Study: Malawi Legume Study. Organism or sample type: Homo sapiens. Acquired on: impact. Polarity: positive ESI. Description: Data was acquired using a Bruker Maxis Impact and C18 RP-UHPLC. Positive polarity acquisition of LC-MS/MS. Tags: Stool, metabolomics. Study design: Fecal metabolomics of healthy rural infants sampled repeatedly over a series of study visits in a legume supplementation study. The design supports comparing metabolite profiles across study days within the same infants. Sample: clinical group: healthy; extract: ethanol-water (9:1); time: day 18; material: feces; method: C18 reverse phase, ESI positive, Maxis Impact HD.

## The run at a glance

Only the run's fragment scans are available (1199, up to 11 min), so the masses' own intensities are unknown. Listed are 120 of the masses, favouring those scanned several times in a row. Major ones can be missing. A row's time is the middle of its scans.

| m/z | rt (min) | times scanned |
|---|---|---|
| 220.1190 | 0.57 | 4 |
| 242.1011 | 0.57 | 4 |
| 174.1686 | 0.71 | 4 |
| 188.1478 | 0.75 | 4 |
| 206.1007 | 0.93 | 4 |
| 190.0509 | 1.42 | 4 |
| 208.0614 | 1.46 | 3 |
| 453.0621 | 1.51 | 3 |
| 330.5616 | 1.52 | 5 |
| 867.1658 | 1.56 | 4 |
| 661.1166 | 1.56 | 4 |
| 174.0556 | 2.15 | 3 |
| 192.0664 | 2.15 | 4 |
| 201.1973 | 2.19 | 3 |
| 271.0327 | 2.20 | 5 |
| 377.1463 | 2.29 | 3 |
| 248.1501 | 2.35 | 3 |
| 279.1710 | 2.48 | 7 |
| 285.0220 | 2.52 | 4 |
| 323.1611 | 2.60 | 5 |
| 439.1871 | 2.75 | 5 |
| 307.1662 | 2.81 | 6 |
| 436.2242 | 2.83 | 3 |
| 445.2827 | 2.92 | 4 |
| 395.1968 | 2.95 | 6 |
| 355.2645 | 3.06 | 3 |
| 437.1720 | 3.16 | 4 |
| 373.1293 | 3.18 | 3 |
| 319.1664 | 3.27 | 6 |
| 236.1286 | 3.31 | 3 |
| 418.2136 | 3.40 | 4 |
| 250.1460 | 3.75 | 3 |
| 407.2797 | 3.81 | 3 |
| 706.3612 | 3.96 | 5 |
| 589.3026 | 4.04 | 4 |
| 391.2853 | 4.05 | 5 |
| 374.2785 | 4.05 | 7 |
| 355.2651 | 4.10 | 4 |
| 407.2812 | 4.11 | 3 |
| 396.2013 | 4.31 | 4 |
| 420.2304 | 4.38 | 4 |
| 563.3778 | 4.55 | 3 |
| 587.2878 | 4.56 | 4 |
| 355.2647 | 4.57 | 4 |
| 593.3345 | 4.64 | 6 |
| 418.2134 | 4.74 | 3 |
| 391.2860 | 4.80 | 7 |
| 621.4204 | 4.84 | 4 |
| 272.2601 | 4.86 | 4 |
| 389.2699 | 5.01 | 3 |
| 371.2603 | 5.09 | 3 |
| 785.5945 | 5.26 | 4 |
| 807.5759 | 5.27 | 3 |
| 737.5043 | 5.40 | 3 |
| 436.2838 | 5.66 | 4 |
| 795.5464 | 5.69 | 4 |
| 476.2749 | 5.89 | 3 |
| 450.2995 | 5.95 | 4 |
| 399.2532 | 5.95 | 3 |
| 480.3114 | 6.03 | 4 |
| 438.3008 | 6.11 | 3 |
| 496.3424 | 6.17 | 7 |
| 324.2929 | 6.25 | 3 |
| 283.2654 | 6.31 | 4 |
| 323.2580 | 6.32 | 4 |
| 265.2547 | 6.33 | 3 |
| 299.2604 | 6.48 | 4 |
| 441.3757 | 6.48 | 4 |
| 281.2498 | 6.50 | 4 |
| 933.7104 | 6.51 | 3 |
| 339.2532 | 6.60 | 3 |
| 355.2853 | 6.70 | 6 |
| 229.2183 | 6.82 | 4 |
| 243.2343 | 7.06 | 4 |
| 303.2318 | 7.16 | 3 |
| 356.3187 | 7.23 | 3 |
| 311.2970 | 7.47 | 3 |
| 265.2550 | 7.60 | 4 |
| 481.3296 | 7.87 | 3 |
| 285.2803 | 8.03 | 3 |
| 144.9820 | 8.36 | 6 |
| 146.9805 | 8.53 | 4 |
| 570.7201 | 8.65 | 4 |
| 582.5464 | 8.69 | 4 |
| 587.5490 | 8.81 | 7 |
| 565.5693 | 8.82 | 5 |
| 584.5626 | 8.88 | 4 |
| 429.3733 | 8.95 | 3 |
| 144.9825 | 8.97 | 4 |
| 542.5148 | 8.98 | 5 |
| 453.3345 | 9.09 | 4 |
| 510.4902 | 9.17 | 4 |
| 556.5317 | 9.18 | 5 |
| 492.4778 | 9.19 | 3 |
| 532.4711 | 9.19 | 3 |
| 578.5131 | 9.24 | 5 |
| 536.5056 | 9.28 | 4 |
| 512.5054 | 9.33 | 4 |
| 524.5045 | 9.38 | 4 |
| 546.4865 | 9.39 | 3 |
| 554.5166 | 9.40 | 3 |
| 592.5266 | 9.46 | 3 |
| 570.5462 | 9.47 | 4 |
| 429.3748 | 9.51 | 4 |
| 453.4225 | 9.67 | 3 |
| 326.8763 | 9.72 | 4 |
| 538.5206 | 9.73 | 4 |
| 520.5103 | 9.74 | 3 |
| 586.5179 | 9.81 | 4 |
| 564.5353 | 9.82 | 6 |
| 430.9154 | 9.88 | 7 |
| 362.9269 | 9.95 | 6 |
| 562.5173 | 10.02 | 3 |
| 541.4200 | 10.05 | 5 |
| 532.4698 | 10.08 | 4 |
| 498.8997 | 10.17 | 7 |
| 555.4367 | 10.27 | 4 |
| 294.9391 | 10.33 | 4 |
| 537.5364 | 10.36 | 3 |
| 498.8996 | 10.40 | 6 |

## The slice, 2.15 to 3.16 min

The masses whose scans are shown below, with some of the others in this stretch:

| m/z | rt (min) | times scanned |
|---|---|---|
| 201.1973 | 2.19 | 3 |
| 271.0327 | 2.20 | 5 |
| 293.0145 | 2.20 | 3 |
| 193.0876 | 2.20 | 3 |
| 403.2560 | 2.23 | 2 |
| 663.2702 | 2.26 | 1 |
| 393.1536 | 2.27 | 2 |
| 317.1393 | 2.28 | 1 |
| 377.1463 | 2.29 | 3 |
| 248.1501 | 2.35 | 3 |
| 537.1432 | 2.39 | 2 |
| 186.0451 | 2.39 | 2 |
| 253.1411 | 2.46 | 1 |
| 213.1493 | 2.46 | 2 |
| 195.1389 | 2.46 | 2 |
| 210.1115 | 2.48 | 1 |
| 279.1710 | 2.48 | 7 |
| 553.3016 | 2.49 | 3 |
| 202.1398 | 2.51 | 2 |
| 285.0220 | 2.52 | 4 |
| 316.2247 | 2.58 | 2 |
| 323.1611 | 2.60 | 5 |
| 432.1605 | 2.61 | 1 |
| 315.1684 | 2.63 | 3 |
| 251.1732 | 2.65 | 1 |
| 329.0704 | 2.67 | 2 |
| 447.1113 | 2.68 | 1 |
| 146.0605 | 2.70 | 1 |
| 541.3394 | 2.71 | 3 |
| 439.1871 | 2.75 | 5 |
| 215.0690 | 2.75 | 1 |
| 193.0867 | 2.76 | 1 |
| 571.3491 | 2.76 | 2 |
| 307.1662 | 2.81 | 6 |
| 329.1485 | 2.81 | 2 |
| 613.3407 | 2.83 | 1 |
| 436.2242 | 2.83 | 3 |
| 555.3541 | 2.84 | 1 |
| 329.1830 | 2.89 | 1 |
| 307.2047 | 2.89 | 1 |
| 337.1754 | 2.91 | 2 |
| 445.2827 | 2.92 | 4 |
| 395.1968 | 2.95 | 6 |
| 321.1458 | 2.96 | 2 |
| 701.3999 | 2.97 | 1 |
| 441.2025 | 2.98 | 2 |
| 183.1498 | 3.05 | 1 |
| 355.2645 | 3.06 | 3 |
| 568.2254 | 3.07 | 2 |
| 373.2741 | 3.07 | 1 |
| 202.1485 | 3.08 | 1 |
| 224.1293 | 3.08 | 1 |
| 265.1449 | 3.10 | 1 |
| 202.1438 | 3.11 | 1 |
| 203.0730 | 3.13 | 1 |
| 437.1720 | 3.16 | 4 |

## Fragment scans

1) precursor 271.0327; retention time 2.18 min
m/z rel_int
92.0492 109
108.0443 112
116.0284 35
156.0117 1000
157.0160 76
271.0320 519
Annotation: Level 2: sulfamethizole | C9H10N4O2S2 | [M+H]+ | s1c(C)nnc1NS(=O)(=O)c1ccc(N)cc1. Class: Benzenoids > Benzene and substituted derivatives.
Peak formulas, by exact mass: m/z 92.0492 C6H6N+ | m/z 108.0443 C6H6NO+ | m/z 116.0284 C3H6N3S+ | m/z 156.0117 C6H6NO2S+ | m/z 271.0320 C9H11N4O2S2+ (precursor)

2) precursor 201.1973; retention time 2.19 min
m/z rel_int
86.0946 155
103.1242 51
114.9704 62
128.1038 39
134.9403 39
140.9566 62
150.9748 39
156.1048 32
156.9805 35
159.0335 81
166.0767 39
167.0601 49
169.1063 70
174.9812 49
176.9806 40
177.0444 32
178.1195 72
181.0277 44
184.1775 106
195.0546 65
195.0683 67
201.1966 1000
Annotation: Ion formula probably C11H25N2O+. A better scan would help confirm this.

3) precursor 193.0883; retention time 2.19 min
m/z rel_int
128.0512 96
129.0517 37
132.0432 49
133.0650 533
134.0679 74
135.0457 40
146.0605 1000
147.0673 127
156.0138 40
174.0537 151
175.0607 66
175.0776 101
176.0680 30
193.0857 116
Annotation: Ion formula C11H13O3+; adduct and structure open. A better scan would help confirm this. Much of the strong signal is not assigned to this ion.

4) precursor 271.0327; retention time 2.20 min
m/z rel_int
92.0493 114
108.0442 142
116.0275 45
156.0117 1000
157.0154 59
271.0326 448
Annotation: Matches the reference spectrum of sulfamethizole. Formula C9H10N4O2S2, ion [M+H]+, structure Cc1nnc(NS(=O)(=O)c2ccc(N)cc2)s1.
Peak formulas, by exact mass: m/z 92.0493 C6H6N+ | m/z 108.0442 C6H6NO+ | m/z 116.0275 C3H6N3S+ | m/z 156.0117 C6H6NO2S+ | m/z 271.0326 C9H11N4O2S2+ (precursor)

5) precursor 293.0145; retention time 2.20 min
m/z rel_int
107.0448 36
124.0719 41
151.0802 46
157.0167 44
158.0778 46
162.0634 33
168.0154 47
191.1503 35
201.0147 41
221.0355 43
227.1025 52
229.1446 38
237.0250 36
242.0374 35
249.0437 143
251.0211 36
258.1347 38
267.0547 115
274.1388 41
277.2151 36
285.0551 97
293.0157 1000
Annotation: Elutes with scan 1, and the two masses fit one molecule, C9H10N4O2S2, as [M+H]+ there and [M+Na]+ here. That would make the ion C9H10N4NaO2S2+.

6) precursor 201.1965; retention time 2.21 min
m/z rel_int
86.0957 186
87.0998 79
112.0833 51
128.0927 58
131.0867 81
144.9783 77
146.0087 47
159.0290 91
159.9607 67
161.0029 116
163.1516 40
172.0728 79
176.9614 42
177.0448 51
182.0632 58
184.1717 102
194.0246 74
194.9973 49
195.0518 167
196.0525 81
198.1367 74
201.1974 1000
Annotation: Ion formula C11H25N2O+; adduct and structure open. A better scan would help confirm this.

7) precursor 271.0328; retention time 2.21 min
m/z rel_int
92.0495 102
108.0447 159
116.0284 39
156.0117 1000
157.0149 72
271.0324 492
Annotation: sulfamethizole, C9H10N4O2S2, [M+H]+, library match (level 2). SMILES Cc1nnc(NS(=O)(=O)c2ccc(N)cc2)s1. Belongs to Benzenoids > Benzene and substituted derivatives.
Peak formulas, by exact mass: m/z 92.0495 C6H6N+ | m/z 108.0447 C6H6NO+ | m/z 116.0284 C3H6N3S+ | m/z 156.0117 C6H6NO2S+ | m/z 271.0324 C9H11N4O2S2+ (precursor)

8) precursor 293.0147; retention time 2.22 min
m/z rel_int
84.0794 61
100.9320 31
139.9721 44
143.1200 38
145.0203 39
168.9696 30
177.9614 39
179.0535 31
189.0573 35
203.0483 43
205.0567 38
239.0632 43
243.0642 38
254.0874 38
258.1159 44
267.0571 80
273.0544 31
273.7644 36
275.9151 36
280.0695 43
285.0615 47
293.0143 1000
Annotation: Appears at about the same time as scan 1, and together they fit one molecule, C9H10N4O2S2, as [M+H]+ there and [M+Na]+ here. The ion is then C9H10N4NaO2S2+.

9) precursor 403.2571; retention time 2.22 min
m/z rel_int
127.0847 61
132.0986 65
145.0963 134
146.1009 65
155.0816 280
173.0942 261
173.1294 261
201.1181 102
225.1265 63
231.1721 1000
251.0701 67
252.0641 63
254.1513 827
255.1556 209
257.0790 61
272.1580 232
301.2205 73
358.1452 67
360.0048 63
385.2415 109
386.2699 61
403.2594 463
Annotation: Ion formula probably C18H35N4O6+. (p = 0.57).
Peak formulas, by exact mass: m/z 145.0963 C6H13N2O2+ | m/z 155.0816 C7H11N2O2+ | m/z 173.0942 C7H13N2O3+ | m/z 173.1294 C8H17N2O2+ | m/z 231.1721 C11H23N2O3+ | m/z 254.1513 C12H20N3O3+ | m/z 403.2594 C18H35N4O6+ (precursor)

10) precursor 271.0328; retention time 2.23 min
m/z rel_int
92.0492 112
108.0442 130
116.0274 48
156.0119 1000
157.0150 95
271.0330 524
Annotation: [M+H]+, C9H10N4O2S2, Cc1nnc(NS(=O)(=O)c2ccc(N)cc2)s1, sulfamethizole [level 2].
Peak formulas, by exact mass: m/z 92.0492 C6H6N+ | m/z 108.0442 C6H6NO+ | m/z 116.0274 C3H6N3S+ | m/z 156.0119 C6H6NO2S+ | m/z 271.0330 C9H11N4O2S2+ (precursor)

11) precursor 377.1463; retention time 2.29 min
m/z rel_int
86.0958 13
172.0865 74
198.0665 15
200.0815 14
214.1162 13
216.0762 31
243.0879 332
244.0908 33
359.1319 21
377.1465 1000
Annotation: Riboflavin, Cc1cc2nc3c(=O)[nH]c(=O)nc-3n(CC(O)C(O)C(O)CO)c2cc1C; C17H20N4O6, [M+H]+. No standard was run. (p = 0.93). Likely class: Pteridines and derivatives.
Peak formulas, by exact mass: m/z 172.0865 C10H10N3+ | m/z 198.0665 C11H8N3O+ | m/z 200.0815 C11H10N3O+ | m/z 216.0762 C11H10N3O2+ | m/z 377.1465 C17H21N4O6+ (precursor)
Chance of each structure for C17H20N4O6 [M+H]+: 0.93 Riboflavin, Cc1cc2nc3c(=O)[nH]c(=O)nc-3n(CC(O)C(O)C(O)CO)c2cc1C | 0.07 none of these

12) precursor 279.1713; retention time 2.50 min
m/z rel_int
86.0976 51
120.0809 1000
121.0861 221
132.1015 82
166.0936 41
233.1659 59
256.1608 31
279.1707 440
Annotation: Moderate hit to H-Phe-Leu-OH, CC(C)CC(NC(=O)C(N)Cc1ccccc1)C(=O)O; C15H22N2O3 as [M+H]+. The formula is firmer than the structure. Could also be Phenylalanylisoleucine (CCC(C)C(NC(=O)C(N)Cc1ccccc1)C(=O)O).
Peak formulas, by exact mass: m/z 86.0976 C5H12N+ | m/z 120.0809 C8H10N+ | m/z 132.1015 C6H14NO2+ | m/z 233.1659 C14H21N2O+ (CH2O2 lost) | m/z 279.1707 C15H23N2O3+ (precursor)

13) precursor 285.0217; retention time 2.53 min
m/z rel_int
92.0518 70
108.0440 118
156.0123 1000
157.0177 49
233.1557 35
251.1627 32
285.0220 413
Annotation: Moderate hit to Sulfachloropyridazine, Nc1ccc(S(=O)(=O)Nc2ccc(Cl)nn2)cc1; C10H9ClN4O2S as [M+H]+. The formula is firmer than the structure. Alternative with the same formula: Sulfaclozine (Nc1ccc(S(=O)(=O)Nc2cncc(Cl)n2)cc1). (Benzene and substituted derivatives).
Peak formulas, by exact mass: m/z 108.0440 C6H6NO+ | m/z 156.0123 C6H6NO2S+ | m/z 285.0220 C10H10ClN4O2S+ (precursor)

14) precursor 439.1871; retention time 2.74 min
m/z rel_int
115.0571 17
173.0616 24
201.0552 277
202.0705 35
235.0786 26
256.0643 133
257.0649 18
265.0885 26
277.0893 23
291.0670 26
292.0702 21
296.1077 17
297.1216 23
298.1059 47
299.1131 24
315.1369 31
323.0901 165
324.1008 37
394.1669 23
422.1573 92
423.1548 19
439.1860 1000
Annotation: Ion formula C24H27N2O6+; adduct and structure open. (p = 0.94).
Peak formulas, by exact mass: m/z 173.0616 C11H9O2+ | m/z 201.0552 C12H9O3+ | m/z 202.0705 C8H12NO5+ | m/z 235.0786 C16H11O2+ | m/z 256.0643 C14H10NO4+ | m/z 265.0885 C17H13O3+ | m/z 277.0893 C18H13O3+ | m/z 291.0670 C18H11O4+ | m/z 296.1077 C21H14NO+ | m/z 298.1059 C17H16NO4+ | m/z 323.0901 C19H15O5+ | m/z 394.1669 C23H24NO5+ (CH3NO lost) | m/z 422.1573 C24H24NO6+ (NH3 lost) | m/z 423.1548 C23H23N2O6+ (CH4 lost) | m/z 439.1860 C24H27N2O6+ (precursor)

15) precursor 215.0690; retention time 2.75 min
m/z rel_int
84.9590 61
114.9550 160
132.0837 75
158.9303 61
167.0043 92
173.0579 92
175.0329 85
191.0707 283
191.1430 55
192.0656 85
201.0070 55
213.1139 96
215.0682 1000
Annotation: Ion formula probably C11H12NaO3+. This ion alone may not settle the call.

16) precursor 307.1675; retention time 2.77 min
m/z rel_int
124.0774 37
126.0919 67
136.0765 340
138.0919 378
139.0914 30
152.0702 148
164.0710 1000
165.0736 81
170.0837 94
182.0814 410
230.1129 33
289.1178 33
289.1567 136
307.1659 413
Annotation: Ion formula C16H23N2O4+; adduct and structure open. (p = 0.99).
Peak formulas, by exact mass: m/z 126.0919 C7H12NO+ | m/z 136.0765 C8H10NO+ | m/z 138.0919 C8H12NO+ | m/z 152.0702 C8H10NO2+ | m/z 164.0710 C9H10NO2+ | m/z 170.0837 C8H12NO3+ | m/z 182.0814 C9H12NO3+ | m/z 289.1567 C16H21N2O3+ (H2O lost) | m/z 307.1659 C16H23N2O4+ (precursor)

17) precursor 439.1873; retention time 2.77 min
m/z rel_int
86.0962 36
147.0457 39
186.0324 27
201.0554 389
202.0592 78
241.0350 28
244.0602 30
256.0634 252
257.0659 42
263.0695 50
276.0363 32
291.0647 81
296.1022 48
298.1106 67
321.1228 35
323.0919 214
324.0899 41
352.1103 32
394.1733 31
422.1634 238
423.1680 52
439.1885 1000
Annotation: Ion formula C24H27N2O6+; adduct and structure open. (p = 0.94).
Peak formulas, by exact mass: m/z 86.0962 C5H12N+ | m/z 147.0457 C9H7O2+ | m/z 201.0554 C12H9O3+ | m/z 244.0602 C13H10NO4+ | m/z 256.0634 C14H10NO4+ | m/z 298.1106 C17H16NO4+ | m/z 321.1228 C19H17N2O3+ | m/z 323.0919 C19H15O5+ | m/z 324.0899 C18H14NO5+ | m/z 422.1634 C24H24NO6+ (NH3 lost) | m/z 439.1885 C24H27N2O6+ (precursor)

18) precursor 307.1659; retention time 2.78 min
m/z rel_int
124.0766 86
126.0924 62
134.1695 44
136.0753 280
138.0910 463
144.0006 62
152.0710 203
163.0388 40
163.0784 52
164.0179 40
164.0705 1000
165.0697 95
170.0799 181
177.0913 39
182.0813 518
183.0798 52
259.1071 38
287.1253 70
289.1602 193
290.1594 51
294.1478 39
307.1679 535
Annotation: Ion formula C16H23N2O4+; adduct and structure open. (p = 0.99).
Peak formulas, by exact mass: m/z 124.0766 C7H10NO+ | m/z 126.0924 C7H12NO+ | m/z 136.0753 C8H10NO+ | m/z 138.0910 C8H12NO+ | m/z 152.0710 C8H10NO2+ | m/z 163.0388 C9H7O3+ | m/z 164.0705 C9H10NO2+ | m/z 165.0697 C13H9+ | m/z 182.0813 C9H12NO3+ | m/z 183.0798 C13H11O+ | m/z 307.1679 C16H23N2O4+ (precursor)

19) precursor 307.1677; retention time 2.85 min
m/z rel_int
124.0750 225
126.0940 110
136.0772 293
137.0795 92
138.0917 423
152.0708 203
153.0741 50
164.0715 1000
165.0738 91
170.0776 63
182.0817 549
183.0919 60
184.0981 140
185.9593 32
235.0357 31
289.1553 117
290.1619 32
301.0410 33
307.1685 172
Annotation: Ion formula C16H23N2O4+; adduct and structure open. (p = 0.99).
Peak formulas, by exact mass: m/z 124.0750 C7H10NO+ | m/z 136.0772 C8H10NO+ | m/z 138.0917 C8H12NO+ | m/z 152.0708 C8H10NO2+ | m/z 164.0715 C9H10NO2+ | m/z 182.0817 C9H12NO3+ | m/z 184.0981 C9H14NO3+ | m/z 289.1553 C16H21N2O3+ (H2O lost) | m/z 307.1685 C16H23N2O4+ (precursor)

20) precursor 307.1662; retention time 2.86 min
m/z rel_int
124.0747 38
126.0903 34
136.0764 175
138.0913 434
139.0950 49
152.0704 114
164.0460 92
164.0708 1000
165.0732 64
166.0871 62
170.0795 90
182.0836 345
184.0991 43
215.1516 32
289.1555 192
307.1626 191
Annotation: Ion formula C16H23N2O4+; adduct and structure open. (p = 0.99).
Peak formulas, by exact mass: m/z 136.0764 C8H10NO+ | m/z 138.0913 C8H12NO+ | m/z 152.0704 C8H10NO2+ | m/z 164.0708 C9H10NO2+ | m/z 166.0871 C9H12NO2+ | m/z 182.0836 C9H12NO3+ | m/z 184.0991 C9H14NO3+ | m/z 289.1555 C16H21N2O3+ (H2O lost)

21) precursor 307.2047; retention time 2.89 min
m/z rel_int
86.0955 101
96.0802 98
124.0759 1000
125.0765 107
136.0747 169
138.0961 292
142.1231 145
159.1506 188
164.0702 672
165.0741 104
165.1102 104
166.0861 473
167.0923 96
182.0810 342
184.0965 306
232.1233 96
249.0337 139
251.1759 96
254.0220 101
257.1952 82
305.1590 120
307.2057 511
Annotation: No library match. Candidate ion formulas, none certain: C17H27N2O3+ 0.17. Low-mass fragments fit 86.0955 C5H12N+.

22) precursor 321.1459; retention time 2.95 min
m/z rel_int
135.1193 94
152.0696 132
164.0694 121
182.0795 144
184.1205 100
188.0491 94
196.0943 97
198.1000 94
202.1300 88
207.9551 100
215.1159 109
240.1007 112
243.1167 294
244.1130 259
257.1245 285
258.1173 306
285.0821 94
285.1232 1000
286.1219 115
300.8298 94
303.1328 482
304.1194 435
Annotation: Ion formula probably C16H21N2O5+. (p = 0.53).
Peak formulas, by exact mass: m/z 135.1193 C10H15+ | m/z 152.0696 C8H10NO2+ | m/z 243.1167 C14H15N2O2+ (C2H6O3 lost) | m/z 285.1232 C16H17N2O3+ (2 H2O lost) | m/z 303.1328 C16H19N2O4+ (H2O lost) | m/z 304.1194 C16H18NO5+ (NH3 lost)

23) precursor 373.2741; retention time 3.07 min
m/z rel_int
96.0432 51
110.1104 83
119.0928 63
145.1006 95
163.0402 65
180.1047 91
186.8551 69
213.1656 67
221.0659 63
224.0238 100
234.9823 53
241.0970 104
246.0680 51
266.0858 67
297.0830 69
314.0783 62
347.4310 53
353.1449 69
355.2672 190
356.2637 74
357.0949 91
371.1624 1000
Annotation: Ion formula C24H37O3+; adduct and structure open. A better scan would help confirm this. Much of the strong signal is not assigned to this ion.

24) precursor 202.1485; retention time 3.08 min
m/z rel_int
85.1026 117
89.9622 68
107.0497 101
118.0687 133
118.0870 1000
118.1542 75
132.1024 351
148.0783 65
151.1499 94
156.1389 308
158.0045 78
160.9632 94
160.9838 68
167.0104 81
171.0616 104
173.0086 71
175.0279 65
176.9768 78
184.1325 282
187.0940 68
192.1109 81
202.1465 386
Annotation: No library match. No confident formula.

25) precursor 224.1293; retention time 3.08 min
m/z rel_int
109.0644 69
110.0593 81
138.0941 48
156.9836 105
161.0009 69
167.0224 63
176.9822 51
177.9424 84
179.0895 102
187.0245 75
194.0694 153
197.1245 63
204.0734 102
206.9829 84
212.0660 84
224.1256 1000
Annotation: Ion formula probably C10H19NNaO3+. This ion alone may not settle the call.

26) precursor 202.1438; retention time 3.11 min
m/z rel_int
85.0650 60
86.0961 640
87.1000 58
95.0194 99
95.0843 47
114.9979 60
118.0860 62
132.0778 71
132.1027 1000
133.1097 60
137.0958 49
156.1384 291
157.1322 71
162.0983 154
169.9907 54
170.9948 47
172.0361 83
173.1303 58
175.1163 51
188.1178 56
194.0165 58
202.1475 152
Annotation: Likely formula C10H19NO3 ([M+H]+, ion C10H20NO3+). (p = 0.94).
Peak formulas, by exact mass: m/z 85.0650 C5H9O+ | m/z 86.0961 C5H12N+ | m/z 95.0843 C7H11+ | m/z 118.0860 C5H12NO2+ (C5H8O lost) | m/z 132.1027 C6H14NO2+ (C4H6O lost) | m/z 137.0958 C9H13O+ | m/z 156.1384 C9H18NO+ (CH2O2 lost)

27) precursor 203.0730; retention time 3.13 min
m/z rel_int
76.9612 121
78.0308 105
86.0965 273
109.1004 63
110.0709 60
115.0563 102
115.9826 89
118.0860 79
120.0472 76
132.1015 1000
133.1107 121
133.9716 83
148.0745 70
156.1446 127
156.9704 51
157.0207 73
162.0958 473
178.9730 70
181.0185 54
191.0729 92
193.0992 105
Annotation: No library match. No confident formula.

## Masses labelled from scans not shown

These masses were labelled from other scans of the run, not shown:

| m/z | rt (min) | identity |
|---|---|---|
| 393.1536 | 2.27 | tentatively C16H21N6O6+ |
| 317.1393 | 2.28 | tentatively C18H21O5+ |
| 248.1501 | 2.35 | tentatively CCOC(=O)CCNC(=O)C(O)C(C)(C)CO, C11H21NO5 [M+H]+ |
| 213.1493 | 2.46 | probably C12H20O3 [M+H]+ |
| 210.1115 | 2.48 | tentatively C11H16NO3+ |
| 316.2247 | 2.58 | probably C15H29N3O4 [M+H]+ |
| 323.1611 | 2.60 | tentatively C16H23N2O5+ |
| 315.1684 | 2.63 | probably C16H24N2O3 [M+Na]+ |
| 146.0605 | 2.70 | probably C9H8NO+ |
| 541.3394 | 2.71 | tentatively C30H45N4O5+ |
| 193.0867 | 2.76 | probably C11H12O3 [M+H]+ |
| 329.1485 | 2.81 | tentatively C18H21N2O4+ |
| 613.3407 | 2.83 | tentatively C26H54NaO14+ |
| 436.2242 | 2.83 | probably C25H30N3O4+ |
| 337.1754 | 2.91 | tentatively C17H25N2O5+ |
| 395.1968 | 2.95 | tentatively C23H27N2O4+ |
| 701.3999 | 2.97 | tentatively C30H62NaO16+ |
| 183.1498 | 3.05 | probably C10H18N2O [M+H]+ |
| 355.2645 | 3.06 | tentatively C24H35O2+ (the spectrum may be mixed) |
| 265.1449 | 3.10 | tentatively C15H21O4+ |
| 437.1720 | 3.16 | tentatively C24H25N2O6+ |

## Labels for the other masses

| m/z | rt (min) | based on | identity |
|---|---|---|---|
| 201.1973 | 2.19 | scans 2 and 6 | tentatively C11H25N2O+ |
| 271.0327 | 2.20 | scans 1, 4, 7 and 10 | putatively sulfamethizole, C9H10N4O2S2 [M+H]+, often an added standard |
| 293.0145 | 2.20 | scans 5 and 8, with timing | probably [M+Na]+ of the molecule that gives 271.0327 (putatively sulfamethizole), often an added standard |
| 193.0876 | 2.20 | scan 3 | probably C11H13O3+ (the spectrum may be mixed) |
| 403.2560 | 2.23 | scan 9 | tentatively C18H35N4O6+ |
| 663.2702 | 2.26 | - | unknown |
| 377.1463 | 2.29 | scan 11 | Riboflavin, C17H20N4O6 [M+H]+ |
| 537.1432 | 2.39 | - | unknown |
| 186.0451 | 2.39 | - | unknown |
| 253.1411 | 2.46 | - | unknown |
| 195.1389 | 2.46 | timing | probably [M+H-H2O]+ of the molecule that gives 213.1493 (C12H20O3) |
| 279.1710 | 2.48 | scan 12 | tentatively H-Phe-Leu-OH or an isomer, C15H22N2O3 [M+H]+ |
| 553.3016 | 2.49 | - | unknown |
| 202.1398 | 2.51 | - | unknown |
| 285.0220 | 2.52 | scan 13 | tentatively Sulfachloropyridazine or an isomer, C10H9ClN4O2S [M+H]+, often an added standard |
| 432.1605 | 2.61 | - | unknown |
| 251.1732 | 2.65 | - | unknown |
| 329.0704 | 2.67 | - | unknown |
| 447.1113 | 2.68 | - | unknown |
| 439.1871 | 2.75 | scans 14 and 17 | C24H27N2O6+ |
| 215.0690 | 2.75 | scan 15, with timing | probably [M+Na]+ of the molecule that gives 193.0867 (C11H12O3) |
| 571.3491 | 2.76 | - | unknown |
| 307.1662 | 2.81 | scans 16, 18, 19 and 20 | C16H23N2O4+ |
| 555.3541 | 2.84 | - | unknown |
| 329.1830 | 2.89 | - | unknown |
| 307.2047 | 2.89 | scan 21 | unknown |
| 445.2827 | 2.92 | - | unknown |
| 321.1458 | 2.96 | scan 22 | tentatively C16H21N2O5+ |
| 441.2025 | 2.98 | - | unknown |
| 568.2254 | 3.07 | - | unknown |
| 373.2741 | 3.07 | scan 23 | probably C24H37O3+ (the spectrum may be mixed) |
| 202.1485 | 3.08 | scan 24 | unknown |
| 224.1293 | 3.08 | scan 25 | tentatively C10H19NNaO3+ |
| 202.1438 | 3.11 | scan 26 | probably C10H19NO3 [M+H]+ |
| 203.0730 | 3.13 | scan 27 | unknown |

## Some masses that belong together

- At 2.20 min, 2 masses probably come from one molecule, putatively sulfamethizole (C9H10N4O2S2), often an added standard: 271.0327 [M+H]+ and 293.0145 [M+Na]+.
- At 2.46 min, 2 masses probably come from one molecule, C12H20O3: 213.1493 [M+H]+ and 195.1389 [M+H-H2O]+.
- At 2.76 min, 2 masses probably come from one molecule, C11H12O3: 193.0867 [M+H]+ and 215.0690 [M+Na]+.